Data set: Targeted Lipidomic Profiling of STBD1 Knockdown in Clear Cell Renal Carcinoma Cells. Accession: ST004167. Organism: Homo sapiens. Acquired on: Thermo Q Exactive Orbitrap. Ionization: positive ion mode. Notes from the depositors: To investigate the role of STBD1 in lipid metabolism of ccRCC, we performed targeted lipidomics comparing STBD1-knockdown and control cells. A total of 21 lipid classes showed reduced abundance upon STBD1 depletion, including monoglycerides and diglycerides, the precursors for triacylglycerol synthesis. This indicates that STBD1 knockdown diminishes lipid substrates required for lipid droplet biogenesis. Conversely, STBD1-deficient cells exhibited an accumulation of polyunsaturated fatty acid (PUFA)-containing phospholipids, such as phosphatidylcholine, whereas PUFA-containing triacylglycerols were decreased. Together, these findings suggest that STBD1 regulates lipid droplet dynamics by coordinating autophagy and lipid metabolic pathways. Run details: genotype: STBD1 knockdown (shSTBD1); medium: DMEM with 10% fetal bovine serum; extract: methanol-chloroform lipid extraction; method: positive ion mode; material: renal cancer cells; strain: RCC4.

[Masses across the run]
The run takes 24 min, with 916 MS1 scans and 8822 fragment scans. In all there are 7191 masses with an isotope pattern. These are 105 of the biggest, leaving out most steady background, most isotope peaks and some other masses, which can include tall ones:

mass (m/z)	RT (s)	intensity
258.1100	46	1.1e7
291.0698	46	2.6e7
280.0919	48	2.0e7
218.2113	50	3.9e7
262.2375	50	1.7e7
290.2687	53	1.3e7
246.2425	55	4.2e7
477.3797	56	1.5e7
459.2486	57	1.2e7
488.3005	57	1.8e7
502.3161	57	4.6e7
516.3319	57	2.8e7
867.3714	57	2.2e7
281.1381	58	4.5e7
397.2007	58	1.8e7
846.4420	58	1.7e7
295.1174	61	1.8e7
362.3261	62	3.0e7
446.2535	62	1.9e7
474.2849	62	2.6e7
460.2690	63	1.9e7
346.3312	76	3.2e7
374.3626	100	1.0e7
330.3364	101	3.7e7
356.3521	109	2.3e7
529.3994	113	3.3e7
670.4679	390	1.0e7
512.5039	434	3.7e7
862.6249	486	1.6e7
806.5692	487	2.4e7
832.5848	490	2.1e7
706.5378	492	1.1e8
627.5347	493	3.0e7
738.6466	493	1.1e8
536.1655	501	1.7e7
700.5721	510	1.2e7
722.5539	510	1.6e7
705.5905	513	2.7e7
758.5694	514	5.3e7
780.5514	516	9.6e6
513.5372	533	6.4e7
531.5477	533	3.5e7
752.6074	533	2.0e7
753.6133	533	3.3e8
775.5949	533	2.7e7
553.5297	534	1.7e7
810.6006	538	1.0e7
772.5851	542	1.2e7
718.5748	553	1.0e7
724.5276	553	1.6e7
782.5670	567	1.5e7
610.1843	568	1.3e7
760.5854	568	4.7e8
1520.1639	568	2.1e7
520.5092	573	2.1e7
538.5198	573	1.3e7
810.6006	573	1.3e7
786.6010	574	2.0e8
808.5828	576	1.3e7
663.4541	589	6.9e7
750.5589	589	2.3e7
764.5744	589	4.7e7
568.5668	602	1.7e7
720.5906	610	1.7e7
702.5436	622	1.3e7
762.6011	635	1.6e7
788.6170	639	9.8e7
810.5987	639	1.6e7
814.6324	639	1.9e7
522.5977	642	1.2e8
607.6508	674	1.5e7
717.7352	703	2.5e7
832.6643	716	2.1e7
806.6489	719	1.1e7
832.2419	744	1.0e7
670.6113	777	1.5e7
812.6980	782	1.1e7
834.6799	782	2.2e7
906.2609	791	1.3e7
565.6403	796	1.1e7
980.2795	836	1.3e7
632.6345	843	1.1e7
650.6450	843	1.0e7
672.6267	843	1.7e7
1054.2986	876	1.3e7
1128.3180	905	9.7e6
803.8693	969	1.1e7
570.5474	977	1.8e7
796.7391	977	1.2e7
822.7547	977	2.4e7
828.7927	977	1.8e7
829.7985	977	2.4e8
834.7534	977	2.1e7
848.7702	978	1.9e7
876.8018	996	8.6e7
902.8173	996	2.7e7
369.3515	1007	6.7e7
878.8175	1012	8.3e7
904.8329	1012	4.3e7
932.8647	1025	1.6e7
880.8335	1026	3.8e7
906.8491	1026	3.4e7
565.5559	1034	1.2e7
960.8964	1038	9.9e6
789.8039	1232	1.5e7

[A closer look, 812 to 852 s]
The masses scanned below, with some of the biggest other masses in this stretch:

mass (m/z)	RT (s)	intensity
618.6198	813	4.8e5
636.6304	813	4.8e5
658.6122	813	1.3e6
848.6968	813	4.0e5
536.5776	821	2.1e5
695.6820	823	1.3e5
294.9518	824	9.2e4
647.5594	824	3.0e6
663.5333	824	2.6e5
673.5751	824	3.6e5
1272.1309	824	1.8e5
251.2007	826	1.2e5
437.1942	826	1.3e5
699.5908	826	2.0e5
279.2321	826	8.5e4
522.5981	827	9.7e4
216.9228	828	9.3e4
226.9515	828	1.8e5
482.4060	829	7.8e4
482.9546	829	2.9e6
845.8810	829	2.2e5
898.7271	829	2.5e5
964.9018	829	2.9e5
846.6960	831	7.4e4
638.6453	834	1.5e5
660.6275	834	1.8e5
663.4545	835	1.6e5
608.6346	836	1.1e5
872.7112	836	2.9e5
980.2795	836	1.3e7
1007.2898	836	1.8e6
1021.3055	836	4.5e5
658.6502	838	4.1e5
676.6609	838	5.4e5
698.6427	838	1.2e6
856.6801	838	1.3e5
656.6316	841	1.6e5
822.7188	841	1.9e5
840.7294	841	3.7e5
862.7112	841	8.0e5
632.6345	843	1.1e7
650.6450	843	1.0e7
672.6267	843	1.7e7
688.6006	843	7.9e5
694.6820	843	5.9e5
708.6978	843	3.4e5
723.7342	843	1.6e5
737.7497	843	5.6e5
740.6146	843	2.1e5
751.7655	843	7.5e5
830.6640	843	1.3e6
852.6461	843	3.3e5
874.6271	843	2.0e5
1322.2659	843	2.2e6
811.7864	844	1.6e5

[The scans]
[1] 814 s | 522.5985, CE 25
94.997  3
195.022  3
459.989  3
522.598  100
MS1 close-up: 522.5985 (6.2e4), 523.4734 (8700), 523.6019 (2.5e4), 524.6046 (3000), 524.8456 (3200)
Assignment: Tentative composition C36H76N+.

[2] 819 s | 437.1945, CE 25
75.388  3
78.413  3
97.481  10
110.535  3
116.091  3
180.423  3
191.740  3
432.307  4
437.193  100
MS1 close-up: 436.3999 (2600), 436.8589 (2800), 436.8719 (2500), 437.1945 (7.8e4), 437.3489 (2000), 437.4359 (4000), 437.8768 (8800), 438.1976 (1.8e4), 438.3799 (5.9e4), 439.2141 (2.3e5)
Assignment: Tentative composition C24H30NaO6+. This ion alone may not settle the call.

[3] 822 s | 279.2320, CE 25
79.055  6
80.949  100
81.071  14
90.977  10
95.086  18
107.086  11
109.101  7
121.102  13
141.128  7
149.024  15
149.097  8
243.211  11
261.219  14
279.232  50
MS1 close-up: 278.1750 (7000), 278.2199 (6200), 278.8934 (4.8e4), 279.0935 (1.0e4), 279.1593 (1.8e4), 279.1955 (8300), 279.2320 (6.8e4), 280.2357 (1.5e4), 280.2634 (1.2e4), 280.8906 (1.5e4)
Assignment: Composition C18H31O2+; not identified further. The spectrum may be mixed.

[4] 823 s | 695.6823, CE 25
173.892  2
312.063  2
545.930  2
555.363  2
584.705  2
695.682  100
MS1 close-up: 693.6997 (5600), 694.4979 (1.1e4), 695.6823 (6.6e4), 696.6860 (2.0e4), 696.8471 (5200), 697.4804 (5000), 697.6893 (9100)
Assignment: Reads as inorganic or metal-containing ion. Estimated probability 0.65.

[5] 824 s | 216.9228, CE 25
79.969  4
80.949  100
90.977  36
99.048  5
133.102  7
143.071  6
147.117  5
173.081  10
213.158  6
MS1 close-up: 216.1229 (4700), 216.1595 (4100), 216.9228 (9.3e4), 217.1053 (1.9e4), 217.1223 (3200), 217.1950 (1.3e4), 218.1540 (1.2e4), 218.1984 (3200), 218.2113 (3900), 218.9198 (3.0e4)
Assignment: Probably not a sample metabolite as such: salt cluster ion, C2H2O4ClNa4+. Estimated probability 0.97.

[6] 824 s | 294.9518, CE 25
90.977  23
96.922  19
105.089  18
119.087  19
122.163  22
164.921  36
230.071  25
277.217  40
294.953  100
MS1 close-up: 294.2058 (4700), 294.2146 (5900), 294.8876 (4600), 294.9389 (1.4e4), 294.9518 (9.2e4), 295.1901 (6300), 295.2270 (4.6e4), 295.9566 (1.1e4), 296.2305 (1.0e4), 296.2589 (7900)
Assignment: Reads as inorganic or metal-containing ion. A better scan would help confirm this. Estimated probability 0.78.

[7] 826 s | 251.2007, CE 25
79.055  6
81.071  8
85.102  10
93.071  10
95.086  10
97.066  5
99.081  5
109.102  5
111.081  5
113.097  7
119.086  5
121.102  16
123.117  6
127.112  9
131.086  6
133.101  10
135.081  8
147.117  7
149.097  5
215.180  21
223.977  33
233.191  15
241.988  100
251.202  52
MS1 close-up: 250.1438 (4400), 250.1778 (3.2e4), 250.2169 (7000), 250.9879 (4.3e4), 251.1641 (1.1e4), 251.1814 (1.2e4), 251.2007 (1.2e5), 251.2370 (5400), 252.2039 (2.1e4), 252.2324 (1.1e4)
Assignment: Composition C16H27O2+; not identified further.

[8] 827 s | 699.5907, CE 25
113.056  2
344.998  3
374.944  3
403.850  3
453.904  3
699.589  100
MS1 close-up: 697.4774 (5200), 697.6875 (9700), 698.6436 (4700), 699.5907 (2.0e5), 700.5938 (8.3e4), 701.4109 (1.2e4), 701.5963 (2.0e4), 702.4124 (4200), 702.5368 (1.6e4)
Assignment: Reads as inorganic or metal-containing ion. Estimated probability 0.65.

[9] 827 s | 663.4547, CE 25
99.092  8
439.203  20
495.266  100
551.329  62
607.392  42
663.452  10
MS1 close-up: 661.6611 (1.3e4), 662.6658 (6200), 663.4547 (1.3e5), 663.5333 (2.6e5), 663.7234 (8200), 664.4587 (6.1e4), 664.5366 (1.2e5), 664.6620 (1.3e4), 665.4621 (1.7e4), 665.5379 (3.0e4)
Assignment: [M+H]+ of C42H63O4P, probably Tris(2,4-di-tert-butylphenyl)phosphate, CC(C)(C)c1ccc(OP(=O)(Oc2ccc(C(C)(C)C)cc2C(C)(C)C)Oc2ccc(C(C)(C)C)cc2C(C)(C)C)c(C(C)(C)C)c1. The spectrum may be mixed.

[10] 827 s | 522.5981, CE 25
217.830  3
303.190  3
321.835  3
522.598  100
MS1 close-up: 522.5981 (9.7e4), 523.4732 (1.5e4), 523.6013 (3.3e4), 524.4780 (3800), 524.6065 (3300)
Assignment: Tentative composition C36H76N+.

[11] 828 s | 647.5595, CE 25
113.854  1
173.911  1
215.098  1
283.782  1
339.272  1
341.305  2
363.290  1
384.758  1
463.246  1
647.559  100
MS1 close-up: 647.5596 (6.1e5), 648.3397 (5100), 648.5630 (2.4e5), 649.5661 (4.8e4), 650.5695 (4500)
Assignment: Composition C39H76NaO5+; not identified further. A better scan would help confirm this.

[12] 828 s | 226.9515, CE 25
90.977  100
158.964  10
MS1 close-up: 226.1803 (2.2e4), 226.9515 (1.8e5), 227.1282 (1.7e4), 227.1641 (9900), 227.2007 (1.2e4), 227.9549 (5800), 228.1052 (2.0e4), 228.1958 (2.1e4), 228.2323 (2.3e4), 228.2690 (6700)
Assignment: Reads as salt cluster ion. Estimated probability 0.97.

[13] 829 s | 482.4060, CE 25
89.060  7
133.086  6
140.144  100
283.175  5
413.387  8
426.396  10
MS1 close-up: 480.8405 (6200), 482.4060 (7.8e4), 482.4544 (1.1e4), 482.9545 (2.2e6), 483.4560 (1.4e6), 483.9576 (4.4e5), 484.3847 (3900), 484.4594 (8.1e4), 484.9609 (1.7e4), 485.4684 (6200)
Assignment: Composition C25H56NO7+; not identified further. Estimated probability 0.96. Likely class: Organooxygen compounds. A better scan would help confirm this.

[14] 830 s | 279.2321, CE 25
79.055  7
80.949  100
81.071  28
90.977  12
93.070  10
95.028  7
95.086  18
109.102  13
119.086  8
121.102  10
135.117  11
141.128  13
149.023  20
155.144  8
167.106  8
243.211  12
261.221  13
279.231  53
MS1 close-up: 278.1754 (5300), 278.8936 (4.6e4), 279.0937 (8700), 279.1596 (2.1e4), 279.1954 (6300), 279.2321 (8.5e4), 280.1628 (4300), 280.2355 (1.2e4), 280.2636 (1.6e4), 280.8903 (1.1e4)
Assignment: By mass alone: 155.144 C10H19O+, 135.117 C10H15+, 121.102 C9H13+, 119.086 C9H11+, 109.102 C8H13+, 95.086 C7H11+, 93.070 C7H9+, 81.071 C6H9+, 79.055 C6H7+. No confident formula. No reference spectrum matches. The spectrum may be mixed.

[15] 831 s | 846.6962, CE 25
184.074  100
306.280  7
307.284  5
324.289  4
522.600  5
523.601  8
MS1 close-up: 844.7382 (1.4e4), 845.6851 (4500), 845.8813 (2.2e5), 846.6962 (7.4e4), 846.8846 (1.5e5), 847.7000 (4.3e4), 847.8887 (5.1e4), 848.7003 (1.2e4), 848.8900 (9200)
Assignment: Ion C48H97NO8P+, likely [M+H]+ of C48H96NO8P; structure open. Estimated probability 0.82. Likely class: Glycerophospholipids. A better scan would help confirm this. The spectrum may be mixed.
Annotated peaks:
184.074: C5H15NO4P+
306.280: C20H36NO+
522.600: C36H76N+

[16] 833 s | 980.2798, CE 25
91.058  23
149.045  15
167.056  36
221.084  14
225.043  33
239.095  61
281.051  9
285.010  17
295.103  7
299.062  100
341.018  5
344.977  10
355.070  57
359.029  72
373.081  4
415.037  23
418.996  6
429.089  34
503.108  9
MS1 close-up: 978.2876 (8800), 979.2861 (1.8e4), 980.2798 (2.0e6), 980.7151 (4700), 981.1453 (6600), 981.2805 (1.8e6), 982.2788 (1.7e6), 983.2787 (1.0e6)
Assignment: Reads as siloxane background ion. Estimated probability 0.95.

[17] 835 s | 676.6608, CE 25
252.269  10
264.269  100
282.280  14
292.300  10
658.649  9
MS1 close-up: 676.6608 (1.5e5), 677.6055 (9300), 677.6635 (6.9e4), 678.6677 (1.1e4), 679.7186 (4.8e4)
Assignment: [M+H]+ of Cer 18:1;O2/26:1, C44H85NO3 (rule-based lipid annotation).
Annotated peaks:
282.280: C18H36NO+

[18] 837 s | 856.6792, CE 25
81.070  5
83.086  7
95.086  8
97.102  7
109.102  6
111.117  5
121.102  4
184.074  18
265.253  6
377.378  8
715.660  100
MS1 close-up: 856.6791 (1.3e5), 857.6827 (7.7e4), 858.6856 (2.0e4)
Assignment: Composition C49H95NO8P+; not identified further.

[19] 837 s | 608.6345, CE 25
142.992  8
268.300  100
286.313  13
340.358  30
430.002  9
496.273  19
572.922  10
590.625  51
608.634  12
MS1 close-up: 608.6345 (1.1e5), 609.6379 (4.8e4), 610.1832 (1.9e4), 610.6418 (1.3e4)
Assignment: Ion C40H82NO2+, likely [M+H]+ of C40H81NO2; structure open.

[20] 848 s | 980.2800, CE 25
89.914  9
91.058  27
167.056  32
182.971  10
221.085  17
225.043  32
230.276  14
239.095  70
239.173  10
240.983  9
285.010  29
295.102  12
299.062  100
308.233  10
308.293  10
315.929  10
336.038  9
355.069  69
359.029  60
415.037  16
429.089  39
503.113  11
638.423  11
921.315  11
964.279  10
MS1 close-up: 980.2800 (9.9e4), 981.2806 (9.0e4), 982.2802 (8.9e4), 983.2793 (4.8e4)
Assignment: Reads as siloxane background ion. Estimated probability 0.95.

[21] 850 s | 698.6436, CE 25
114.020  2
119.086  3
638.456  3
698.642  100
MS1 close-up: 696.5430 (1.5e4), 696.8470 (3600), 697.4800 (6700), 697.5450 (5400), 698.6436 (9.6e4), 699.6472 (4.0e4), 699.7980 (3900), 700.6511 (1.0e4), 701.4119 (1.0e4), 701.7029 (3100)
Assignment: This mass peaks at the same time as that of scan 17, and together they fit one molecule, C44H85NO3, as [M+H]+ there and [M+Na]+ here. The ion is then C44H85NNaO3+.

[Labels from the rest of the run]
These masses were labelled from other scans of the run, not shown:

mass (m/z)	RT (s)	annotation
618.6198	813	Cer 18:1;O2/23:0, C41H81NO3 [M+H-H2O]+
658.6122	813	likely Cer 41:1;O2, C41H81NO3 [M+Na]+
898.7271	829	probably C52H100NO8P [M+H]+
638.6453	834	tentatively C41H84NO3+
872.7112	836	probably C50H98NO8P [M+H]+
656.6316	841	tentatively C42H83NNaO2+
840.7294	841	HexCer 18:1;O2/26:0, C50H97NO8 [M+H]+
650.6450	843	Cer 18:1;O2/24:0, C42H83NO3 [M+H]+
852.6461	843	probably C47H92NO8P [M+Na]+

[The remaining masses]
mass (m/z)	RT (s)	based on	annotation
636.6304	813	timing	probably [M+H]+ of the molecule that gives 658.6122 (likely Cer 41:1;O2)
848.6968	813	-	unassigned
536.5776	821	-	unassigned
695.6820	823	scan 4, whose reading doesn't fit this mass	unassigned
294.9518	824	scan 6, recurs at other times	probably an inorganic or metal-containing ion (perhaps background, or a peak's tail)
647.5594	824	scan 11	probably C39H76NaO5+, which with 663.5333 and 1272.1309 fits [M+Na]+ of C39H76O5
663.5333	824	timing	probably [M+K]+ of the molecule that gives 647.5594 (C39H76O5)
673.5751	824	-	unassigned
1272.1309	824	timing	probably [2M+Na]+ of the molecule that gives 647.5594 (C39H76O5)
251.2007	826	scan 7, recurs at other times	probably C16H27O2+ (perhaps background, or a peak's tail)
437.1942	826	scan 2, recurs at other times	tentatively C24H30NaO6+ (perhaps background, or a peak's tail)
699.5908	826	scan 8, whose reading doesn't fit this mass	unassigned
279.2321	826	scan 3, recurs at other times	probably C18H31O2+ (the spectrum may be mixed) (perhaps background, or a peak's tail)
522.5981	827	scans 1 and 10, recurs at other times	tentatively C36H76N+ (perhaps background, or a peak's tail)
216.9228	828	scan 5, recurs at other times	probably a salt cluster ion (perhaps background, or a peak's tail)
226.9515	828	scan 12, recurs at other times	probably a salt cluster ion (perhaps background, or a peak's tail)
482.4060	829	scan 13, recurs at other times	probably C25H56NO7+ (perhaps background, or a peak's tail)
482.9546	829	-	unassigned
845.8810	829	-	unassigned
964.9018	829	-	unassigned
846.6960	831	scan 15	probably C48H96NO8P [M+H]+ (the spectrum may be mixed)
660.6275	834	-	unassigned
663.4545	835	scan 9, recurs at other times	likely Tris(2,4-di-tert-butylphenyl)phosphate, C42H63O4P [M+H]+ (the spectrum may be mixed), usually a lab contaminant (perhaps background, or a peak's tail)
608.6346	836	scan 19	probably C40H81NO2 [M+H]+
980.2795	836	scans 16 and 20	probably a siloxane background ion
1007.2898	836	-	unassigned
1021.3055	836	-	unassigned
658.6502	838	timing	probably [M+H-H2O]+ of the molecule that gives 676.6609 (Cer 18:1;O2/26:1)
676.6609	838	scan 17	Cer 18:1;O2/26:1, C44H85NO3 [M+H]+
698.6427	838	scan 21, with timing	probably [M+Na]+ of the molecule that gives 676.6609 (Cer 18:1;O2/26:1)
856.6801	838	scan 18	probably C49H95NO8P+
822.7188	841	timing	probably [M+H-H2O]+ of the molecule that gives 840.7294 (HexCer 18:1;O2/26:0)
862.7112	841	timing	probably [M+Na]+ of the molecule that gives 840.7294 (HexCer 18:1;O2/26:0)
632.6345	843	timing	probably [M+H-H2O]+ of the molecule that gives 650.6450 (Cer 18:1;O2/24:0)
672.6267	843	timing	probably [M+Na]+ of the molecule that gives 650.6450 (Cer 18:1;O2/24:0)
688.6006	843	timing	probably [M+K]+ of the molecule that gives 650.6450 (Cer 18:1;O2/24:0)
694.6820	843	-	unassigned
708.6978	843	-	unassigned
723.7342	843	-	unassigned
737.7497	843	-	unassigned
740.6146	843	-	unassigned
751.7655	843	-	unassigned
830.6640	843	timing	probably [M+H]+ of the molecule that gives 852.6461 (C47H92NO8P)
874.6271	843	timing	probably [M+2Na-H]+ of the molecule that gives 852.6461 (C47H92NO8P)
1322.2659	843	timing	probably [2M+Na]+ of the molecule that gives 650.6450 (Cer 18:1;O2/24:0)
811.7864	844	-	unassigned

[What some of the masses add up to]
- At 813 s, 2 masses probably come from one molecule, likely Cer 41:1;O2 (C41H81NO3): 658.6122 [M+Na]+ and 636.6304 [M+H]+.
- At 824 s, 3 masses probably come from one molecule, C39H76O5: 647.5594 [M+Na]+, 663.5333 [M+K]+ and 1272.1309 [2M+Na]+.
- At 838 s, 3 masses probably come from one molecule, Cer 18:1;O2/26:1 (C44H85NO3): 676.6609 [M+H]+, 698.6427 [M+Na]+ and 658.6502 [M+H-H2O]+.
- At 841 s, 3 masses probably come from one molecule, HexCer 18:1;O2/26:0 (C50H97NO8): 840.7294 [M+H]+, 862.7112 [M+Na]+ and 822.7188 [M+H-H2O]+.
- At 843 s, 5 masses probably come from one molecule, Cer 18:1;O2/24:0 (C42H83NO3): 650.6450 [M+H]+, 672.6267 [M+Na]+, 688.6006 [M+K]+, 632.6345 [M+H-H2O]+ and 1322.2659 [2M+Na]+.
- At 843 s, 3 masses probably come from one molecule, C47H92NO8P: 852.6461 [M+Na]+, 830.6640 [M+H]+ and 874.6271 [M+2Na-H]+.